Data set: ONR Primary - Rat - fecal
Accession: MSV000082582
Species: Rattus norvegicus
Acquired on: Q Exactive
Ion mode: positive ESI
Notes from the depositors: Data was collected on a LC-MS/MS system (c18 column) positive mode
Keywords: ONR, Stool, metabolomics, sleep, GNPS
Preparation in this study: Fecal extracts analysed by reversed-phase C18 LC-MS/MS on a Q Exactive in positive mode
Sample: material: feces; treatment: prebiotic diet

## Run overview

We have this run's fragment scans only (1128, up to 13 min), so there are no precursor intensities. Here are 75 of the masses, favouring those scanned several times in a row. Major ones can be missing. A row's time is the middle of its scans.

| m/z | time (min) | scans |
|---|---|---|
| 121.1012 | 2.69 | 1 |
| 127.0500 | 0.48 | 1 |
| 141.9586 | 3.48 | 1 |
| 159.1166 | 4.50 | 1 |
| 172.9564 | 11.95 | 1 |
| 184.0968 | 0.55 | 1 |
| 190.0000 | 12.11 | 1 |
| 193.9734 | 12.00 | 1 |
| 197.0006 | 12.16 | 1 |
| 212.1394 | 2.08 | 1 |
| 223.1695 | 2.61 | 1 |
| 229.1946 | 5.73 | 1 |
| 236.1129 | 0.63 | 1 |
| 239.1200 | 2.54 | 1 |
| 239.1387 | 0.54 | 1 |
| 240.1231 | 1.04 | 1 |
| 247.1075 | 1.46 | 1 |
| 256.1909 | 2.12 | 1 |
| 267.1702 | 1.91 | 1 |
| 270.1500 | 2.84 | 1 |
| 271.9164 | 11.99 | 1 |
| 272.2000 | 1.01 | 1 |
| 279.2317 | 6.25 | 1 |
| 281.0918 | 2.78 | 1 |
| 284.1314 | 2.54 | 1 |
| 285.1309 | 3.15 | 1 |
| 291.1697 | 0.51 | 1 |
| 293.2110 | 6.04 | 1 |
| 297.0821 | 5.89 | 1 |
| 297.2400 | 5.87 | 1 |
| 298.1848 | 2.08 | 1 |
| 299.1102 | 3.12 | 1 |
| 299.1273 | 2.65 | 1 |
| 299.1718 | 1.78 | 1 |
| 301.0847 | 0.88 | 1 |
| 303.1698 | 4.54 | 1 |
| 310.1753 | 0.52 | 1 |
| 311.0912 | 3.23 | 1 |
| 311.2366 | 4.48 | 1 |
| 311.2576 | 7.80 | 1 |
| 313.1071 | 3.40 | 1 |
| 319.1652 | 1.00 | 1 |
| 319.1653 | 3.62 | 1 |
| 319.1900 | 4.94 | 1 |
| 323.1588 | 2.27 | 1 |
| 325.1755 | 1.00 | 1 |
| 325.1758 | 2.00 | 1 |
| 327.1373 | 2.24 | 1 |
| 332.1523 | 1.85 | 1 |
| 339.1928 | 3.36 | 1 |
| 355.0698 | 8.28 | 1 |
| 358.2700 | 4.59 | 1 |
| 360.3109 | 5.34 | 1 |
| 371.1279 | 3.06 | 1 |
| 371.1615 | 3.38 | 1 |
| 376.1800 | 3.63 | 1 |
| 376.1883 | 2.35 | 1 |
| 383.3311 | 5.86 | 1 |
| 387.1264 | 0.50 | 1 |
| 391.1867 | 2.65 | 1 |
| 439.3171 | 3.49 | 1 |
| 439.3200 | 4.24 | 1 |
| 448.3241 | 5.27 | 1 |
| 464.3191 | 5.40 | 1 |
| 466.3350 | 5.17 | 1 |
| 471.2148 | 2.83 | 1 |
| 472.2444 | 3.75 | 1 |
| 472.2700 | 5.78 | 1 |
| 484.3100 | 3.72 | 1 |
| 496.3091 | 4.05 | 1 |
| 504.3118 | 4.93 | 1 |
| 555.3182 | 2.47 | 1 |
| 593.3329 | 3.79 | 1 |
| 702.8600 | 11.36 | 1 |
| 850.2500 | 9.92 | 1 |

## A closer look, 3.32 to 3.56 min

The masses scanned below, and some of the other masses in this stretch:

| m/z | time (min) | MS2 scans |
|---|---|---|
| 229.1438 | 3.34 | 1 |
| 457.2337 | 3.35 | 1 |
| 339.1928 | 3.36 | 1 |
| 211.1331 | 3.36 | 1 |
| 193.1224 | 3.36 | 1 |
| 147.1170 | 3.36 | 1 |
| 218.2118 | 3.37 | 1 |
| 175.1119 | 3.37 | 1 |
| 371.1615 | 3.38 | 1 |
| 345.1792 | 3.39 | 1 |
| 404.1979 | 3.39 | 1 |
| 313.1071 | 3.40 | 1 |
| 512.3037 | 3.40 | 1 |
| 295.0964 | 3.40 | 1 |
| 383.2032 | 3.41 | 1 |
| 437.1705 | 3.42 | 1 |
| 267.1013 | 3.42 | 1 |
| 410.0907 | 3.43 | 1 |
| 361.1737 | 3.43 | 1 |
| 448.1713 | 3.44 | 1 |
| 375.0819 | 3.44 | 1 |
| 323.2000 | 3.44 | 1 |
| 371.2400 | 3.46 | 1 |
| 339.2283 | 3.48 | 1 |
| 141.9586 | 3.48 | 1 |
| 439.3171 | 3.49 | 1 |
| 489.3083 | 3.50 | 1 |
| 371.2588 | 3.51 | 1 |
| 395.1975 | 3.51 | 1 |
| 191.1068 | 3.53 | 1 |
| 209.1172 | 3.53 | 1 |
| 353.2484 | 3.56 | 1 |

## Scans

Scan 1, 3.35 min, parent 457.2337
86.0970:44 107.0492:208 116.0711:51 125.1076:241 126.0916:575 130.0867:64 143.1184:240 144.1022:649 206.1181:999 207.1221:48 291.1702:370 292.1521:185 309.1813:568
Best ion formula, uncertain: C25H33N2O6+.
Structure candidates for C25H32N2O6 [M+H]+, most likely first:
O=C(O)CCCN(CCCNC(=O)CCc1ccc(O)cc1)C(=O)CCc1ccc(O)cc1 (in silico) 12%
other 88%
Peak formulas, by exact mass:
86.0970: C5H12N+
107.0492: C7H7O+
116.0711: C5H10NO2+
125.1076: C7H13N2+
126.0916: C7H12NO+
130.0867: C6H12NO2+
143.1184: C7H15N2O+
144.1022: C7H14NO2+
206.1181: C12H16NO2+
291.1702: C16H23N2O3+
309.1813: C16H25N2O4+

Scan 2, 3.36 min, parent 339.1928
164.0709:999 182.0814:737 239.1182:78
Composition C20H28NaO3+; not identified further. Another ion of the same compound would help confirm this. Much of the strong signal is not assigned to this ion.

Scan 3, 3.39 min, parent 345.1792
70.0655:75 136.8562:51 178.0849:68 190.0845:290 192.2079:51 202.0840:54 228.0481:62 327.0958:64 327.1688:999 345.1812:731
Losses from the precursor: H2O to 327.1688. Small ions: 70.0655 C4H8N+. Formula: undetermined. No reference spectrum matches.

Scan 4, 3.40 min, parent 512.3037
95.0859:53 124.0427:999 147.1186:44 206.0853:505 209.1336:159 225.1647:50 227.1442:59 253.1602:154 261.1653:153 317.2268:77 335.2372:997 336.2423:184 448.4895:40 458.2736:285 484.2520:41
Ion C27H46NO6S+, likely [M+H]+ of C27H45NO6S; structure open. Likely class: Steroids and steroid derivatives.
Structure candidates for C27H45NO6S [M+H]+, most likely first:
CC(CCC(=O)NCCS(C)(=O)=O)C1CCC2C3C(=O)CC4CC(O)CCC4(C)C3CC(O)C12C (in silico) 18%
other 82%
Peak formulas, by exact mass:
95.0859: C7H11+
124.0427: C3H10NO2S+
206.0853: C8H16NO3S+
209.1336: C16H17+
225.1647: C17H21+
227.1442: C16H19O+
253.1602: C18H21O+
261.1653: C20H21+
317.2268: C24H29+
335.2372: C24H31O+
458.2736: C27H40NO3S+

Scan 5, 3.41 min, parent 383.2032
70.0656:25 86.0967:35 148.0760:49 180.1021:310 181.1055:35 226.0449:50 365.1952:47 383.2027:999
Small ions: 86.0967 C5H12N+, 70.0656 C4H8N+. Formula: undetermined. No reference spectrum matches.

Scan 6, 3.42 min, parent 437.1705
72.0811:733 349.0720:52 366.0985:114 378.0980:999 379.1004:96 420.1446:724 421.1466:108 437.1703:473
Best ion formula, uncertain: C24H25N2O6+.
Peak formulas, by exact mass:
72.0811: C4H10N+
349.0720: C20H13O6+
366.0985: C20H16NO6+
378.0980: C21H16NO6+
420.1446: C24H22NO6+
437.1703: precursor

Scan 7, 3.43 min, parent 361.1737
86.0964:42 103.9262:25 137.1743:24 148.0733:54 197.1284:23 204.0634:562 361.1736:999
Best ion formula, uncertain: C17H26N2NaO5+. This scan alone may not settle the call.
Peak formulas, by exact mass:
86.0964: C5H12N+
148.0733: C7H11NNaO+
197.1284: C10H17N2O2+
204.0634: C9H11NNaO3+
361.1736: precursor

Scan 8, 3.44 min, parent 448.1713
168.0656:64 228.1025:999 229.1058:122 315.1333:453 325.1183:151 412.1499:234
Losses from the precursor: 2 H2O to 412.1499. Candidate ion formulas, none certain: C21H26N3O8+, score 0.82. Top candidate: [M+H]+ of C21H25N3O8. Assuming C21H26N3O8+: fragment formulas: 412.1499 C21H22N3O6+, 325.1183 C18H17N2O4+, 315.1333 C17H19N2O4+, 228.1025 C14H14NO2+, 168.0656 C8H10NO3+. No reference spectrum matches.

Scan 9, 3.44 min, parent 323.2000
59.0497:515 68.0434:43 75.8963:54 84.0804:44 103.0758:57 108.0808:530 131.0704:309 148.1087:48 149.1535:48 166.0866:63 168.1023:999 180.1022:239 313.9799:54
Small ions: 131.0704 C6H11O3+, 108.0808 C7H10N+, 103.0758 C5H11O2+, 59.0497 C3H7O+. Formula: undetermined. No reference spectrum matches.

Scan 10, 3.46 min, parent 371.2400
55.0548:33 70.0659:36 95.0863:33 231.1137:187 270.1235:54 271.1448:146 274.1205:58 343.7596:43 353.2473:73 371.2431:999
Small ions: 95.0863 C7H11+, 70.0659 C4H8N+, 55.0548 C4H7+. Formula: undetermined. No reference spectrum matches.

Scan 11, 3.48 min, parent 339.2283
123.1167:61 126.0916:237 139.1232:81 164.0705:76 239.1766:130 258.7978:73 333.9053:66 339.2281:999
Best ion formula, uncertain: C18H31N2O4+.
Structure candidates for C18H30N2O4 [M+H]+, most likely first:
C=C1CN(C(=O)C(CC(C)C)NC(=O)OC(C)(C)C)C2CCOC12 11%
other 89%
Peak formulas, by exact mass:
123.1167: C9H15+
126.0916: C7H12NO+
139.1232: C8H15N2+
164.0705: C9H10NO2+
239.1766: C13H23N2O2+
339.2281: precursor

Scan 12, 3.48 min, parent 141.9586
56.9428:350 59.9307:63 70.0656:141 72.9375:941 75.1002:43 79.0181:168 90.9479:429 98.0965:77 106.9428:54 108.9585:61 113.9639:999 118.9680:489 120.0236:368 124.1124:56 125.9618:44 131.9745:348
Likely inorganic or metal-containing ion.

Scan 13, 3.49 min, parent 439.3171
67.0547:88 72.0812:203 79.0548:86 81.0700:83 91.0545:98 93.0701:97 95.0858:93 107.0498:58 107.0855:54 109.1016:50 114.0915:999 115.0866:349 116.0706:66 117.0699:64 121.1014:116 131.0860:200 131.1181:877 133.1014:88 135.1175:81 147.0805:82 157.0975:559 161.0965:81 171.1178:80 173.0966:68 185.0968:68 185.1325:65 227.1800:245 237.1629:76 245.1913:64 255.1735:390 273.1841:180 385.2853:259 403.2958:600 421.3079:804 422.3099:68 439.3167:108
Ion C24H43N2O5+, likely [M+H]+ of C24H42N2O5; structure open.
Peak formulas, by exact mass:
67.0547: C5H7+
72.0812: C4H10N+
79.0548: C6H7+
81.0700: C6H9+
91.0545: C7H7+
93.0701: C7H9+
95.0858: C7H11+
107.0498: C7H7O+
107.0855: C8H11+
109.1016: C8H13+
114.0915: C6H12NO+
115.0866: C5H11N2O+
116.0706: C5H10NO2+
117.0699: C9H9+
121.1014: C9H13+
131.0860: C10H11+
131.1181: C6H15N2O+
133.1014: C10H13+
135.1175: C10H15+
147.0805: C10H11O+
157.0975: C7H13N2O2+
161.0965: C11H13O+
171.1178: C13H15+
173.0966: C12H13O+
185.0968: C13H13O+
185.1325: C14H17+
227.1800: C17H23+
245.1913: C17H25O+
385.2853: C24H37N2O2+
403.2958: C24H39N2O3+
421.3079: C24H41N2O4+
439.3167: precursor

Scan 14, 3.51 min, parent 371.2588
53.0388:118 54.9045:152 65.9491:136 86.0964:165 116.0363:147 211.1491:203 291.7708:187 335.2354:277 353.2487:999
Losses from the precursor: H2O to 353.2487. Small ions: 86.0964 C5H12N+, 53.0388 C4H5+. Formula: undetermined. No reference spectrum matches.

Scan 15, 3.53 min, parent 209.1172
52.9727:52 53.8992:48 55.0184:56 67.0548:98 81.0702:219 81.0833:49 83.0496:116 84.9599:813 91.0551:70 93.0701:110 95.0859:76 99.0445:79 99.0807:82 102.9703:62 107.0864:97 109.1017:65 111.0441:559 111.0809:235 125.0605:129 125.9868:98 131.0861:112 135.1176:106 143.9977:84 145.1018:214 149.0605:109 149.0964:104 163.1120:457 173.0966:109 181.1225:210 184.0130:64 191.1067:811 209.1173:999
Composition C12H17O3+; not identified further.
Peak formulas, by exact mass:
55.0184: C3H3O+
67.0548: C5H7+
81.0702: C6H9+
83.0496: C5H7O+
91.0551: C7H7+
93.0701: C7H9+
95.0859: C7H11+
99.0445: C5H7O2+
99.0807: C6H11O+
107.0864: C8H11+
109.1017: C8H13+
111.0441: C6H7O2+
111.0809: C7H11O+
125.0605: C7H9O2+
131.0861: C10H11+
135.1176: C10H15+
145.1018: C11H13+
149.0605: C9H9O2+
149.0964: C10H13O+
163.1120: C11H15O+
173.0966: C12H13O+
181.1225: C11H17O2+
191.1067: C12H15O2+
209.1173: precursor

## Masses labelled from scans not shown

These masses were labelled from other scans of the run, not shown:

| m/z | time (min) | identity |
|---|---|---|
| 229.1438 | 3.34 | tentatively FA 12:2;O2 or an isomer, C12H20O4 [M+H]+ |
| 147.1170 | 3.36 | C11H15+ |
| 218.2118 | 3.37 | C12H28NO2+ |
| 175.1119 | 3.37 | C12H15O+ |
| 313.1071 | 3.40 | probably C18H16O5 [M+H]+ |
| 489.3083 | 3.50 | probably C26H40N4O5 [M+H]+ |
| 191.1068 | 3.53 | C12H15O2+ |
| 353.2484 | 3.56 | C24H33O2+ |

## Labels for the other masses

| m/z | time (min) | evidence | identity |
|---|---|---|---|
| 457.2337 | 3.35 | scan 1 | tentatively C25H33N2O6+ |
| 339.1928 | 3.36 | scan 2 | probably C20H28NaO3+ (the spectrum may be mixed) |
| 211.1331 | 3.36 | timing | probably [M+H-H2O]+ of the molecule that gives 229.1438 (tentatively FA 12:2;O2 or an isomer) |
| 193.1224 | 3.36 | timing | probably [M+H-2H2O]+ of the molecule that gives 229.1438 (tentatively FA 12:2;O2 or an isomer) |
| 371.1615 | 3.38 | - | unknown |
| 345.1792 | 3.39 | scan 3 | unknown |
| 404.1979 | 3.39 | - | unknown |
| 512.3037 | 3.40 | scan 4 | probably C27H45NO6S [M+H]+ |
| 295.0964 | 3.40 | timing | probably [M+H-H2O]+ of the molecule that gives 313.1071 (C18H16O5) |
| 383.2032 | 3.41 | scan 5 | unknown |
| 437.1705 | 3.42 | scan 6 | tentatively C24H25N2O6+ |
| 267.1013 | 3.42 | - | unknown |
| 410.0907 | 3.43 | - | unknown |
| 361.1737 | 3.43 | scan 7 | tentatively C17H26N2NaO5+ |
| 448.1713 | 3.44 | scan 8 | unknown |
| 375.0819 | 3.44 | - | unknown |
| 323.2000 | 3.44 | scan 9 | unknown |
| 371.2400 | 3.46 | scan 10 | unknown |
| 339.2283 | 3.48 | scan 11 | tentatively C18H31N2O4+ |
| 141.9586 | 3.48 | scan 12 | probably an inorganic or metal-containing ion |
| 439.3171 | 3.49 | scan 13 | probably C24H42N2O5 [M+H]+ |
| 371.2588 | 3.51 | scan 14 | unknown |
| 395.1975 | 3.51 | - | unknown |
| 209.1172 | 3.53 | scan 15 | C12H17O3+ |

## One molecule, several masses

- At 3.34 min, 3 masses probably come from one molecule, tentatively FA 12:2;O2 or an isomer (C12H20O4): 229.1438 [M+H]+, 211.1331 [M+H-H2O]+ and 193.1224 [M+H-2H2O]+.
- At 3.40 min, 2 masses probably come from one molecule, C18H16O5: 313.1071 [M+H]+ and 295.0964 [M+H-H2O]+.